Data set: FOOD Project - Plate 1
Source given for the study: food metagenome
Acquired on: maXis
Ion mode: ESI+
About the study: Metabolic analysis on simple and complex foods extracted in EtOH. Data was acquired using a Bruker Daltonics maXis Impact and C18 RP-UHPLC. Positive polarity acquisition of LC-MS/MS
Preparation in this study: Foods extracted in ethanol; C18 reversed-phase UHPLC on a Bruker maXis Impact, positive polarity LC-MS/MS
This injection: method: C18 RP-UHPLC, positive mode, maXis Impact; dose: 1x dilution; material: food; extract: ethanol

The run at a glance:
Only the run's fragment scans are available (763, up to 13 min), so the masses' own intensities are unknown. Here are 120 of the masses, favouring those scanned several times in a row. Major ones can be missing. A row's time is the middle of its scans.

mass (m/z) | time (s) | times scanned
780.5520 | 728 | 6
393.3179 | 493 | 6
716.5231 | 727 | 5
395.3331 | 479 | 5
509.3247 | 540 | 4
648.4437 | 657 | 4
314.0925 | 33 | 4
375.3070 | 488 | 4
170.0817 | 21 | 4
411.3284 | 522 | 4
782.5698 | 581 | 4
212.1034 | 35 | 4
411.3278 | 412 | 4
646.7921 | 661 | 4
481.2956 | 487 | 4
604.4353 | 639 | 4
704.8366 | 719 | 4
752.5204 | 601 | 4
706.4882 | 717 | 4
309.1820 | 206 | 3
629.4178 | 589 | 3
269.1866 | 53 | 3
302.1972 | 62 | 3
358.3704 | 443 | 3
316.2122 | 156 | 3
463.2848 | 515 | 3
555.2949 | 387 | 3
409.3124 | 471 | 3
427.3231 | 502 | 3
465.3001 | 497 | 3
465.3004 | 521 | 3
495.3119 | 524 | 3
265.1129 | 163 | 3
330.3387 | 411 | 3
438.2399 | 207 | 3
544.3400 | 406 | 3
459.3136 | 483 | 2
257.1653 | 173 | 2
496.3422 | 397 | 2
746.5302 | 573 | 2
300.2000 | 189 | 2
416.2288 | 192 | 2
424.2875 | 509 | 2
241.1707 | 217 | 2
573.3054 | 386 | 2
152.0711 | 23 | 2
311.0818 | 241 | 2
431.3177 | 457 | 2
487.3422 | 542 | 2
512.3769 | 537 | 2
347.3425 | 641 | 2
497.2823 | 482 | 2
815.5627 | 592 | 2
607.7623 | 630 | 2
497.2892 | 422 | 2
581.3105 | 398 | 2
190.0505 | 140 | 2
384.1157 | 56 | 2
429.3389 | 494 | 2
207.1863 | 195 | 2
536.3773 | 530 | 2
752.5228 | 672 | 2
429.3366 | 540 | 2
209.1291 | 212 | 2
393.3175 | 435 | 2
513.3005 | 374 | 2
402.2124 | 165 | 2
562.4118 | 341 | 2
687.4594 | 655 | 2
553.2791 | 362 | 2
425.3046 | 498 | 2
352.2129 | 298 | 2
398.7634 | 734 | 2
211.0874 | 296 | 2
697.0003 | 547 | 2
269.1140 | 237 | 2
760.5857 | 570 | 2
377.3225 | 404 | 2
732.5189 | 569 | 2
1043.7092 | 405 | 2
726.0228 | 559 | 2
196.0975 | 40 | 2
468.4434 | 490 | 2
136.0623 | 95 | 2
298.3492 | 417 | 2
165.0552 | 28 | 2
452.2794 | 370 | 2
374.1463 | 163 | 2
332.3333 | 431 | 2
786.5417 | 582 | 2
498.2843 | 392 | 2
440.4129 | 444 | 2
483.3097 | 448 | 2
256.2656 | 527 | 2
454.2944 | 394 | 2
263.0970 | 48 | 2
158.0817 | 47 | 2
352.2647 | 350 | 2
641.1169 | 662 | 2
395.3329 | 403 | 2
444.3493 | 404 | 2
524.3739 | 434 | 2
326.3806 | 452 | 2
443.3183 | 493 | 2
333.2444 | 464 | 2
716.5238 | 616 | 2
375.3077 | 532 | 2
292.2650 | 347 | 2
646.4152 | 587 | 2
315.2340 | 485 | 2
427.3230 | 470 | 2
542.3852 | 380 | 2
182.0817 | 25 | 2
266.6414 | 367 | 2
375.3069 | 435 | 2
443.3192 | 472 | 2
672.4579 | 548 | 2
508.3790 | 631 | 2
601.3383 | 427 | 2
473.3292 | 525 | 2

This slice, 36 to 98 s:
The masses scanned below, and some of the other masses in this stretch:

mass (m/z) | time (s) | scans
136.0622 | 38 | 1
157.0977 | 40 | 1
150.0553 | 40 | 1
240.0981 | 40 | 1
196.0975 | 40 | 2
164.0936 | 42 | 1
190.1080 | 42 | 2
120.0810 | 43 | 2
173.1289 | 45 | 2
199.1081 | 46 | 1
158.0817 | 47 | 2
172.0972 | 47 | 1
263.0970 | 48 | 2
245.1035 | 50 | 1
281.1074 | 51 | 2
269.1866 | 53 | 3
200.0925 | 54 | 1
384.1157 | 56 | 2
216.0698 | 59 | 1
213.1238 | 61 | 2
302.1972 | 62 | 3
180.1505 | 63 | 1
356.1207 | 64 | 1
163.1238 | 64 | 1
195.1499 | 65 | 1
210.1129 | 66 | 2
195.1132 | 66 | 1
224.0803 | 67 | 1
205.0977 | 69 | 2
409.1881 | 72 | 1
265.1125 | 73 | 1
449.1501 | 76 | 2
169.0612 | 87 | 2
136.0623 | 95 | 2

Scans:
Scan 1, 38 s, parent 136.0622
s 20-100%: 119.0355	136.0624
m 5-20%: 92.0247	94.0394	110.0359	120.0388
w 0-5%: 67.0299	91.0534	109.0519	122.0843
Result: Level 2: Adenine | C5H5N5 | [M+H]+ | Nc1ncnc2[nH]cnc12.
Assigned peaks:
67.0299 C3H3N2+ (loss of C2H3N3)
92.0247 C4H2N3+ (loss of CH4N2)
94.0394 C4H4N3+ (loss of CH2N2)
109.0519 C4H5N4+ (loss of HCN)
119.0355 C5H3N4+ (loss of NH3)
136.0624 C5H6N5+ (precursor)

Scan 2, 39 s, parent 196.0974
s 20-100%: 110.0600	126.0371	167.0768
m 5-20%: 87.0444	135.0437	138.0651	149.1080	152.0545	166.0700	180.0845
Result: C10H14NO3+; most likely C10H13NO3 as [M+H]+. No structure assigned.
Assigned peaks:
87.0444 C4H7O2+ (loss of C6H7NO)
110.0600 C6H8NO+ (loss of C4H6O2)
135.0437 C8H7O2+ (loss of C2H7NO)

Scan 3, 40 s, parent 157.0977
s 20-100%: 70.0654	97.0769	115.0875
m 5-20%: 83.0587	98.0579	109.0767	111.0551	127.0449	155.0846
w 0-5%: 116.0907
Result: C7H13N2O2+; most likely C7H12N2O2 as [M+H]+. No structure assigned.
Assigned peaks:
70.0654 C4H8N+ (loss of C3H5NO2)
97.0769 C5H9N2+ (loss of C2H4O2)
109.0767 C6H9N2+ (loss of CH4O2)
111.0551 C5H7N2O+ (loss of C2H6O)
115.0875 C5H11N2O+ (loss of C2H2O)
Structure candidates, most likely first:
CC(=O)NC1CCCNC1=O as [M+H]+ (0.26)
N-(1-formylpyrrolidin-2-yl)acetamide, CC(=O)NC1CCCN1C=O as [M+H]+ (0.05)
N-Alpha-Acetyl-Ornithine, CC(=O)NC(CCCN)C(=O)O as [M+H-H2O]+ (0.03)
none of these (0.66)

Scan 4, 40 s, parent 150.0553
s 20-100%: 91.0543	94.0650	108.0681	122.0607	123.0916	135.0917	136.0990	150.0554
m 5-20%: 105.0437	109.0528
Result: C8H8NO2+; most likely C8H7NO2 as [M+H]+. No structure assigned.

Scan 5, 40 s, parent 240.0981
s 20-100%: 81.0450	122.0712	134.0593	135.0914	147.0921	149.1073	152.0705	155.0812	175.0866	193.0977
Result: By mass alone: 135.0914 C8H11N2+, 122.0712 C6H8N3+, 81.0450 C4H5N2+. Formula candidates: C10H14N3O4+, score 0.31.

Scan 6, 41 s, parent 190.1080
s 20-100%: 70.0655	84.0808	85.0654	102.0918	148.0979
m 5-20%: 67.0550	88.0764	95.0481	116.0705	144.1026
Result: Ion formula C8H16NO4+; adduct and structure open.
Assigned peaks:
67.0550 C5H7+ (loss of C3H9NO4)
70.0655 C4H8N+ (loss of C4H8O4)
84.0808 C5H10N+ (loss of C3H6O4)
85.0654 C5H9O+ (loss of C3H7NO3)
88.0764 C4H10NO+ (loss of C4H6O3)
102.0918 C5H12NO+ (loss of C3H4O3)
116.0705 C5H10NO2+ (loss of C3H6O2)
144.1026 C7H14NO2+ (loss of CH2O2)
148.0979 C6H14NO3+ (loss of C2H2O)

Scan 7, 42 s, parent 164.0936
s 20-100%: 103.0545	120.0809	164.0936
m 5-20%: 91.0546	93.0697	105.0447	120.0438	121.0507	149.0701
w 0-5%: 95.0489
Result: Best ion formula, uncertain: C7H10N5+. This spectrum alone may not be enough to confirm it. Much of the strong signal is not assigned to this ion.

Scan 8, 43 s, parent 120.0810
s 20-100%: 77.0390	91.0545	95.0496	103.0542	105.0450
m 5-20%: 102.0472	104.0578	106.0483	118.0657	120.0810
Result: Ion formula C8H10N+; adduct and structure open.
Assigned peaks:
77.0390 C6H5+ (loss of C2H5N)
91.0545 C7H7+ (loss of CH3N)
102.0472 C8H6+•
103.0542 C8H7+ (loss of NH3)
120.0810 C8H10N+ (precursor)

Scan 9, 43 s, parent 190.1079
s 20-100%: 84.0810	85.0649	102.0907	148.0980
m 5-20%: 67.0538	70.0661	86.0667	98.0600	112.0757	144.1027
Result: Ion formula C8H16NO4+; adduct and structure open.
Assigned peaks:
67.0538 C5H7+ (loss of C3H9NO4)
70.0661 C4H8N+ (loss of C4H8O4)
84.0810 C5H10N+ (loss of C3H6O4)
85.0649 C5H9O+ (loss of C3H7NO3)
98.0600 C5H8NO+ (loss of C3H8O3)
102.0907 C5H12NO+ (loss of C3H4O3)
112.0757 C6H10NO+ (loss of C2H6O3)
144.1027 C7H14NO2+ (loss of CH2O2)
148.0980 C6H14NO3+ (loss of C2H2O)

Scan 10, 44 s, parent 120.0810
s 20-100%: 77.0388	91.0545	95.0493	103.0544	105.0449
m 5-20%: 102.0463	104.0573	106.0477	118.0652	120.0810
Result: Ion formula C8H10N+; adduct and structure open.
Assigned peaks:
77.0388 C6H5+ (loss of C2H5N)
91.0545 C7H7+ (loss of CH3N)
103.0544 C8H7+ (loss of NH3)
120.0810 C8H10N+ (precursor)

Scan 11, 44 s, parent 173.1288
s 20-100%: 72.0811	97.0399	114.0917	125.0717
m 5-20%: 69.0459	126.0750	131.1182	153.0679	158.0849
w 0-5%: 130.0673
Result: C8H17N2O2+; most likely C8H16N2O2 as [M+H]+. No structure assigned. Class: Carboxylic acids and derivatives.
Assigned peaks:
69.0459 C3H5N2+ (loss of C5H12O2)
72.0811 C4H10N+ (loss of C4H7NO2)
114.0917 C6H12NO+ (loss of C2H5NO)
125.0717 C6H9N2O+
131.1182 C6H15N2O+ (loss of C2H2O)
Structure candidates for C8H16N2O2 [M+H]+, most likely first:
N-(4-acetamidobutyl)acetamide, CC(=O)NCCCCNC(C)=O (0.14)
none of these (0.86)

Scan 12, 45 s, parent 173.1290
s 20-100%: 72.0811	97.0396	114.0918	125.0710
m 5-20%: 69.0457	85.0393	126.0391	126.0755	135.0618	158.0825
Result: Best ion formula, uncertain: C8H17N2O2+. This spectrum alone may not be enough to confirm it.
Assigned peaks:
69.0457 C3H5N2+ (loss of C5H12O2)
72.0811 C4H10N+ (loss of C4H7NO2)
85.0393 C3H5N2O+ (loss of C5H12O)
114.0918 C6H12NO+ (loss of C2H5NO)
125.0710 C6H9N2O+
Structure candidates for C8H16N2O2 [M+H]+, most likely first:
N-(4-acetamidobutyl)acetamide, CC(=O)NCCCCNC(C)=O (0.17)
none of these (0.83)

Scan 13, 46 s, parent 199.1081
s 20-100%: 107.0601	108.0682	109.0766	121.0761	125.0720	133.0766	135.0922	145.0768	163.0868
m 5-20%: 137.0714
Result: Ion formula C9H15N2O3+; adduct and structure open. Class: Diazines.
Assigned peaks:
107.0601 C6H7N2+ (loss of C3H8O3)
108.0682 C6H8N2+•
109.0766 C6H9N2+ (loss of C3H6O3)
121.0761 C7H9N2+ (loss of C2H6O3)
125.0720 C6H9N2O+ (loss of C3H6O2)
133.0766 C8H9N2+
135.0922 C8H11N2+ (loss of CH2O2 + H2O)
137.0714 C7H9N2O+ (loss of C2H6O2)
145.0768 C9H9N2+ (loss of 3 H2O)
163.0868 C9H11N2O+ (loss of 2 H2O)

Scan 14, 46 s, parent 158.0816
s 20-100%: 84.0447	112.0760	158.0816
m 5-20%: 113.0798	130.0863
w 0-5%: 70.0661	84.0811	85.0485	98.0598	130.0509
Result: Ion formula C7H12NO3+; adduct and structure open.
Assigned peaks:
84.0447 C4H6NO+ (loss of C3H6O2)
112.0760 C6H10NO+ (loss of CH2O2)
130.0863 C6H12NO2+ (loss of CO)
158.0816 C7H12NO3+ (precursor)

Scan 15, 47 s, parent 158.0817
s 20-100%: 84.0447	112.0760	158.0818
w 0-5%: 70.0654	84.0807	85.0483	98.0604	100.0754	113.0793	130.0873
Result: Ion formula C7H12NO3+; adduct and structure open.
Assigned peaks:
84.0447 C4H6NO+ (loss of C3H6O2)
112.0760 C6H10NO+ (loss of CH2O2)
158.0818 C7H12NO3+ (precursor)

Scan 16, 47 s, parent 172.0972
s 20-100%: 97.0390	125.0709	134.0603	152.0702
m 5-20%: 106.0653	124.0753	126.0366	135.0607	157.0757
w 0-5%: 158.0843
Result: Best ion formula, uncertain: C8H14NO3+.

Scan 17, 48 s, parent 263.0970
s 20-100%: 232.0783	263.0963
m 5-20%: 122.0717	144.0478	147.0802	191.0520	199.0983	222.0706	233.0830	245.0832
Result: Best ion formula, uncertain: C12H15N4OS+. Another ion of the same compound would help confirm this.
Assigned peaks:
122.0717 C6H8N3+ (loss of C6H7NOS)
144.0478 C6H10NOS+ (loss of C6H5N3)
147.0802 C10H11O+ (loss of C2H4N4S)
191.0520 C9H9N3S+•
199.0983 C11H11N4+ (loss of CH4OS)
222.0706 C10H12N3OS+ (loss of C2H3N)
232.0783 C11H12N4S+•
263.0963 C12H15N4OS+ (precursor)

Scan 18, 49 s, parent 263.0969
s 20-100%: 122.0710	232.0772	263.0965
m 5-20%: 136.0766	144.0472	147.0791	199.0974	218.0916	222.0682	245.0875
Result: Best ion formula, uncertain: C12H15N4OS+. Another ion of the same compound would help confirm this.
Assigned peaks:
122.0710 C6H8N3+ (loss of C6H7NOS)
136.0766 C8H10NO+ (loss of C4H5N3S)
147.0791 C8H9N3+•
199.0974 C11H11N4+ (loss of CH4OS)
232.0772 C11H12N4S+•
245.0875 C12H13N4S+ (loss of H2O)
263.0965 C12H15N4OS+ (precursor)

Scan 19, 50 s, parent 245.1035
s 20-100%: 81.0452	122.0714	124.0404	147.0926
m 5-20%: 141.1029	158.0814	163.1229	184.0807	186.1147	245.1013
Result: By mass alone: 163.1229 C10H15N2+, 147.0926 C9H11N2+, 141.1029 C7H13N2O+, 124.0404 C6H6NO2+, 122.0714 C6H8N3+, 81.0452 C4H5N2+.

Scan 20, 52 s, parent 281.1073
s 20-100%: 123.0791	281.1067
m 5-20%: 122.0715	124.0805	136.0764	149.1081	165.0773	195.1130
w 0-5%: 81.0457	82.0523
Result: [M+H]+ of C12H16N4O2S; best candidate, uncertain: Cc1ncc(Cn2c(C)c(CCO)sc2=O)c(N)n1.
Assigned peaks:
122.0715 C6H8N3+ (loss of C6H9NO2S)
123.0791 C6H9N3+•
136.0764 C8H10NO+ (loss of C4H7N3OS)
149.1081 C9H13N2+ (loss of C3H4N2O2S)
165.0773 C7H9N4O+ (loss of C5H8OS)
195.1130 C10H15N2O2+ (loss of C2H2N2S)
Structure candidates for C12H16N4O2S [M+H]+, most likely first:
Cc1ncc(Cn2c(C)c(CCO)sc2=O)c(N)n1 (0.64)
none of these (0.36)

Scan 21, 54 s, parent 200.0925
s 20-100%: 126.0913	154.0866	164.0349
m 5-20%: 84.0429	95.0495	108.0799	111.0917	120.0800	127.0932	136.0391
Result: Ion formula C9H14NO4+; adduct and structure open. Class: Carboxylic acids and derivatives.
Assigned peaks:
95.0495 C6H7O+ (loss of C3H7NO3)
126.0913 C7H12NO+ (loss of C2H2O3)
136.0391 C7H6NO2+
154.0866 C8H12NO2+ (loss of CH2O2)

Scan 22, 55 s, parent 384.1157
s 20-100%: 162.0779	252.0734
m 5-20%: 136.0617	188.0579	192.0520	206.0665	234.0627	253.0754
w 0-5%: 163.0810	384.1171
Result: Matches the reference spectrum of S-N6-succinyladenosine. Formula C14H17N5O8, ion [M+H]+, structure O=C(O)CC(Nc1ncnc2c1ncn2C1OC(CO)C(O)C1O)C(=O)O.
Assigned peaks:
162.0779 C7H8N5+
188.0579 C8H6N5O+ (loss of C6H12O7)
192.0520 C7H6N5O2+ (loss of C7H12O6)
206.0665 C7H12NO6+ (loss of C7H6N4O2)
252.0734 C9H10N5O4+ (loss of C5H8O4)
384.1171 C14H18N5O8+ (precursor)

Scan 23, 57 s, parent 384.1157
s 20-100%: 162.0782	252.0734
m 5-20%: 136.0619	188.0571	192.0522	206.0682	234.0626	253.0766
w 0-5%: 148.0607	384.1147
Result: [M+H]+, C14H17N5O8, C(O)C1OC(n2cnc3c(NC(CC(=O)O)C(=O)O)ncnc32)C(O)C1O, S-N6-succinyladenosine [level 2].
Assigned peaks:
136.0619 C5H6N5+ protonated adenine
148.0607 C5H10NO4+
162.0782 C7H8N5+
188.0571 C8H6N5O+ (loss of C6H12O7)
192.0522 C7H6N5O2+ (loss of C7H12O6)
206.0682 C8H8N5O2+ (loss of C6H10O6)
252.0734 C9H10N5O4+ (loss of C5H8O4)
384.1147 C14H18N5O8+ (precursor)

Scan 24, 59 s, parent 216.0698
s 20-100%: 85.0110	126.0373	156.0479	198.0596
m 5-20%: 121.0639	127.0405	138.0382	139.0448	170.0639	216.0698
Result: C9H14NO3S+; most likely C9H13NO3S as [M+H]+. No structure assigned.
Assigned peaks:
85.0110 C4H5S+ (loss of C5H9NO3)
126.0373 C6H8NS+ (loss of C3H6O3)
138.0382 C7H8NS+ (loss of C2H6O3)
139.0448 C7H9NS+•
156.0479 C7H10NOS+ (loss of C2H4O2)
170.0639 C8H12NOS+ (loss of CH2O2)
198.0596 C9H12NO2S+ (loss of H2O)
216.0698 C9H14NO3S+ (precursor)

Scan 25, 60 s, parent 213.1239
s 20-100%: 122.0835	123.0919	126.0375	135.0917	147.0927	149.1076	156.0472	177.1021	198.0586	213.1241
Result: C10H17N2O3+; most likely C10H16N2O3 as [M+H]+. No structure assigned. Class: Diazines.
Assigned peaks:
122.0835 C7H10N2+•
123.0919 C7H11N2+ (loss of C3H6O3)
135.0917 C8H11N2+ (loss of C2H6O3)
147.0927 C9H11N2+
149.1076 C9H13N2+ (loss of CH2O2 + H2O)
177.1021 C10H13N2O+ (loss of 2 H2O)
213.1241 C10H17N2O3+ (precursor)
Structure candidates for C10H16N2O3 [M+H]+, most likely first:
4-(5,6-dimethylpyrazin-2-yl)butane-1,2,3-triol, Cc1ncc(CC(O)C(O)CO)nc1C (0.13)
Cc1cnc(C)c(CC(O)C(O)CO)n1 (in silico) (0.06)
Cc1cnc(CC(O)C(O)CO)c(C)n1 (in silico) (0.03)
none of these (0.78)

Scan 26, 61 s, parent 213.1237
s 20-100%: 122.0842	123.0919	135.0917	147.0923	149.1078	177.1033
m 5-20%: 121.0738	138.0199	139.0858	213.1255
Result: C10H17N2O3+; most likely C10H16N2O3 as [M+H]+. No structure assigned. Class: Diazines.
Assigned peaks:
122.0842 C7H10N2+•
123.0919 C7H11N2+ (loss of C3H6O3)
135.0917 C8H11N2+ (loss of C2H6O3)
147.0923 C9H11N2+
149.1078 C9H13N2+ (loss of CH2O2 + H2O)
177.1033 C10H13N2O+ (loss of 2 H2O)
213.1255 C10H17N2O3+ (precursor)
Structure candidates for C10H16N2O3 [M+H]+, most likely first:
4-(5,6-dimethylpyrazin-2-yl)butane-1,2,3-triol, Cc1ncc(CC(O)C(O)CO)nc1C (0.13)
Cc1cnc(C)c(CC(O)C(O)CO)n1 (in silico) (0.06)
Cc1cnc(CC(O)C(O)CO)c(C)n1 (in silico) (0.03)
none of these (0.78)

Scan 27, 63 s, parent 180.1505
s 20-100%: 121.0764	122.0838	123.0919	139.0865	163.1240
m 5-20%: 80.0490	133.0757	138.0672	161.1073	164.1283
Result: C10H18N3+; most likely C10H17N3 as [M+H]+. No structure assigned.
Assigned peaks:
80.0490 C5H6N+ (loss of C5H12N2)
121.0764 C7H9N2+ (loss of C3H9N)
122.0838 C7H10N2+•
123.0919 C7H11N2+ (loss of C3H7N)
163.1240 C10H15N2+ (loss of NH3)

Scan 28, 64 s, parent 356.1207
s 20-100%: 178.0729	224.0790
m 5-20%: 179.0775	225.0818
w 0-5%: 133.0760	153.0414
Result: C13H18N5O7+; most likely C13H17N5O7 as [M+H]+. No structure assigned.
Assigned peaks:
178.0729 C7H8N5O+ (loss of C6H10O6)
224.0790 C8H10N5O3+ (loss of C5H8O4)
Structure candidates for C13H17N5O7 [M+H]+, most likely first:
CC(Nc1nc(O)c2ncn(C3OC(CO)C(O)C3O)c2n1)C(=O)O (0.24)
CC(C(=O)O)C12N=CN(C3OC(CO)C(O)C3O)C1=NC(=N)NC2=O (0.04)
none of these (0.72)

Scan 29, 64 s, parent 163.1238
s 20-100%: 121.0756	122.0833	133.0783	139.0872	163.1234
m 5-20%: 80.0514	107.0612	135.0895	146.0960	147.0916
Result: Appears at about the same time as scan 27, and the two masses fit one molecule, C10H17N3, as [M+H]+ there and [M+H-NH3]+ here. So this ion is probably C10H15N2+.
Assigned peaks:
107.0612 C6H7N2+ (loss of C4H8)
121.0756 C7H9N2+ (loss of C3H6)
122.0833 C7H10N2+•
146.0960 C10H12N+ (loss of NH3)
147.0916 C9H11N2+ (loss of CH4)
163.1234 C10H15N2+ (precursor)

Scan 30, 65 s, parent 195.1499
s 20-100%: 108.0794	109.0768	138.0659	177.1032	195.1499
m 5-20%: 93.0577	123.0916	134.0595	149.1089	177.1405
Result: Best ion formula, uncertain: C11H19N2O+.

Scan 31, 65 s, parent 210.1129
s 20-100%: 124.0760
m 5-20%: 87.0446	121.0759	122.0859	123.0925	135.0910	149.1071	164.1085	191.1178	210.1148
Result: C11H16NO3+; most likely C11H15NO3 as [M+H]+. No structure assigned.
Assigned peaks:
87.0446 C4H7O2+ (loss of C7H9NO)
124.0760 C7H10NO+ (loss of C4H6O2)
210.1148 C11H16NO3+ (precursor)

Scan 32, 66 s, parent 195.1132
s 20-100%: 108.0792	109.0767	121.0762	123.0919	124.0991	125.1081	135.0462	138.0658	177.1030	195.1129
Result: C10H15N2O2+; most likely C10H14N2O2 as [M+H]+. No structure assigned.
Assigned peaks:
109.0767 C6H9N2+ (loss of C4H6O2)
121.0762 C7H9N2+ (loss of C3H6O2)
123.0919 C7H11N2+ (loss of C3H4O2)
125.1081 C7H13N2+ (loss of C3H2O2)
177.1030 C10H13N2O+ (loss of H2O)
195.1129 C10H15N2O2+ (precursor)

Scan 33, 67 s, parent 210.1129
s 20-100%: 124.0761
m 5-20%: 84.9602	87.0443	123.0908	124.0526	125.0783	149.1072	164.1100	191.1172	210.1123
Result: C11H16NO3+; most likely C11H15NO3 as [M+H]+. No structure assigned.
Assigned peaks:
87.0443 C4H7O2+ (loss of C7H9NO)
124.0761 C7H10NO+ (loss of C4H6O2)
210.1123 C11H16NO3+ (precursor)

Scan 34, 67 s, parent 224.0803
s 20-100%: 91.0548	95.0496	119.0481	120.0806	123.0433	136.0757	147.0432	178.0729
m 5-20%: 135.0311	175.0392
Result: By mass alone: 120.0806 C8H10N+, 95.0496 C6H7O+, 91.0548 C7H7+.

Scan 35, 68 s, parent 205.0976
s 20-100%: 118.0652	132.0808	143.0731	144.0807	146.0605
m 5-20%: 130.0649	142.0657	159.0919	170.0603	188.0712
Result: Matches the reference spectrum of Tryptophan. Formula C11H12N2O2, ion [M+H]+, structure NC(Cc1c[nH]c2ccccc12)C(=O)O.
Assigned peaks:
118.0652 C8H8N+ (loss of C3H5NO2)
130.0649 C9H8N+ indolylmethyl (quinolinium)
132.0808 C9H10N+ (loss of C2H3NO2)
142.0657 C10H8N+ (loss of CH5NO2)
143.0731 C10H9N+•
144.0807 C10H10N+ (loss of CH3NO2)
146.0605 C9H8NO+ (loss of C2H5NO)
159.0919 C10H11N2+ tryptophan immonium
170.0603 C11H8NO+ (loss of H2O + NH3)
188.0712 C11H10NO2+ (loss of NH3)

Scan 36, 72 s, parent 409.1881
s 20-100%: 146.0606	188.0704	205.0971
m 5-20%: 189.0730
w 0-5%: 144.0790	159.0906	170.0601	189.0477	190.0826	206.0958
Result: Comes out with scan 35, and together they fit one molecule, C11H12N2O2, as [M+H]+ there and [2M+H]+ here. That would make the ion C22H25N4O4+.
Assigned peaks:
146.0606 C9H8NO+
188.0704 C11H10NO2+
205.0971 C11H13N2O2+

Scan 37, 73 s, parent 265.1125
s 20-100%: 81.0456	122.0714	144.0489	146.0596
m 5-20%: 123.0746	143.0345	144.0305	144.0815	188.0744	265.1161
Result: Ion formula C12H17N4OS+; adduct and structure open. Class: Diazines.
Assigned peaks:
81.0456 C4H5N2+ (loss of C8H12N2OS)
122.0714 C6H8N3+ (loss of C6H9NOS)
144.0489 C6H10NOS+ (loss of C6H7N3)
144.0815 C10H10N+ (loss of C2H7N3OS)
146.0596 C9H8NO+ (loss of C3H9N3S)

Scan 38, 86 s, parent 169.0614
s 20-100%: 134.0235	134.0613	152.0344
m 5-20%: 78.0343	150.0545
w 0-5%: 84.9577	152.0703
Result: Ion formula C7H9N2O3+; adduct and structure open.
Assigned peaks:
78.0343 C5H4N+ (loss of C2H5NO3)
134.0235 C7H4NO2+ (loss of H2O + NH3)
152.0344 C7H6NO3+ (loss of NH3)
Structure candidates for C7H8N2O3 [M+H]+, most likely first:
3-hydrazinyl-4-hydroxybenzoic acid, NNc1cc(C(=O)O)ccc1O (0.16)
5-hydrazinyl-2-hydroxybenzoic acid, NNc1ccc(O)c(C(=O)O)c1 (0.05)
NNc1c(O)cccc1C(=O)O (in silico) (0.04)
3-hydrazinyl-2-hydroxybenzoic acid, NNc1cccc(C(=O)O)c1O (0.04)
none of these (0.71)

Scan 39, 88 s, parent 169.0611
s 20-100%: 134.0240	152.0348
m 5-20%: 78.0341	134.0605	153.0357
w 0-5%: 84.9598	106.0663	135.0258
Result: Ion formula C7H9N2O3+; adduct and structure open.
Assigned peaks:
78.0341 C5H4N+ (loss of C2H5NO3)
134.0240 C7H4NO2+ (loss of H2O + NH3)
152.0348 C7H6NO3+ (loss of NH3)
Structure candidates for C7H8N2O3 [M+H]+, most likely first:
3-hydrazinyl-4-hydroxybenzoic acid, NNc1cc(C(=O)O)ccc1O (0.16)
5-hydrazinyl-2-hydroxybenzoic acid, NNc1ccc(O)c(C(=O)O)c1 (0.05)
NNc1c(O)cccc1C(=O)O (in silico) (0.04)
3-hydrazinyl-2-hydroxybenzoic acid, NNc1cccc(C(=O)O)c1O (0.04)
none of these (0.71)

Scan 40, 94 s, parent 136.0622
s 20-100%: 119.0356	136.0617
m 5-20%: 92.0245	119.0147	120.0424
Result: Ion formula C5H6N5+; adduct and structure open.
Assigned peaks:
92.0245 C4H2N3+ (loss of CH4N2)
119.0356 C5H3N4+ (loss of NH3)
136.0617 C5H6N5+ (precursor)

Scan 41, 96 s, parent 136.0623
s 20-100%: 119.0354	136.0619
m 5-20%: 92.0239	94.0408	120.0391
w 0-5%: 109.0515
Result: Ion formula C5H6N5+; adduct and structure open.
Assigned peaks:
92.0239 C4H2N3+ (loss of CH4N2)
94.0408 C4H4N3+ (loss of CH2N2)
119.0354 C5H3N4+ (loss of NH3)
136.0619 C5H6N5+ (precursor)

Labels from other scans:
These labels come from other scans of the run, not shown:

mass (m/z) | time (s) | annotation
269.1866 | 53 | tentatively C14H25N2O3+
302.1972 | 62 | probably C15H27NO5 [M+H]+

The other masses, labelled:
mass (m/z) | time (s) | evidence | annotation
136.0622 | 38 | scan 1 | putatively Adenine, C5H5N5 [M+H]+
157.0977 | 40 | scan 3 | probably C7H12N2O2 [M+H]+
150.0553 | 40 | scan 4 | probably C8H7NO2 [M+H]+
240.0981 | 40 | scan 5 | unassigned
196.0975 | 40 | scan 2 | probably C10H13NO3 [M+H]+
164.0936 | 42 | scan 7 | tentatively C7H10N5+ (the spectrum may be mixed)
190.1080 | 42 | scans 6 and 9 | C8H16NO4+
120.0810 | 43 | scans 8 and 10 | C8H10N+
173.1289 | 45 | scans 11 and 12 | probably C8H16N2O2 [M+H]+
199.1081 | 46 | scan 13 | C9H15N2O3+
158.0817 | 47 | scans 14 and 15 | C7H12NO3+
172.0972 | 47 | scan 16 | tentatively C8H14NO3+
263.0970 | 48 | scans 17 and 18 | tentatively C12H15N4OS+
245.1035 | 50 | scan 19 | unassigned
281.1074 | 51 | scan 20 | tentatively Cc1ncc(Cn2c(C)c(CCO)sc2=O)c(N)n1, C12H16N4O2S [M+H]+
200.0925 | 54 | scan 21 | C9H14NO4+
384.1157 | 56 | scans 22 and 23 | putatively S-N6-succinyladenosine, C14H17N5O8 [M+H]+
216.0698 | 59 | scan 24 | probably C9H13NO3S [M+H]+
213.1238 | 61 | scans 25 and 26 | probably C10H16N2O3 [M+H]+
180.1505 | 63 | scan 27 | probably C10H17N3 [M+H]+
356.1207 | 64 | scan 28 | probably C13H17N5O7 [M+H]+
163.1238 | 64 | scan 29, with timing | probably [M+H-NH3]+ of the molecule that gives 180.1505 (C10H17N3)
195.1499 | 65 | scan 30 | tentatively C11H19N2O+
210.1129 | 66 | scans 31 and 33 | probably C11H15NO3 [M+H]+
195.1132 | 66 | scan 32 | probably C10H14N2O2 [M+H]+
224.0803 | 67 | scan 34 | unassigned
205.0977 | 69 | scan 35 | putatively Tryptophan, C11H12N2O2 [M+H]+
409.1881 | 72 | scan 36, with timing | probably [2M+H]+ of the molecule that gives 205.0977 (putatively Tryptophan)
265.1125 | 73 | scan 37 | C12H17N4OS+
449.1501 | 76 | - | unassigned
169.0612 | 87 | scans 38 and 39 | C7H9N2O3+
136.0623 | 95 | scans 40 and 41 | C5H6N5+

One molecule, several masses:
- At 63 s, 2 masses probably come from one molecule, C10H17N3: 180.1505 [M+H]+ and 163.1238 [M+H-NH3]+.
- At 69 s, 2 masses probably come from one molecule, putatively Tryptophan (C11H12N2O2): 205.0977 [M+H]+ and 409.1881 [2M+H]+.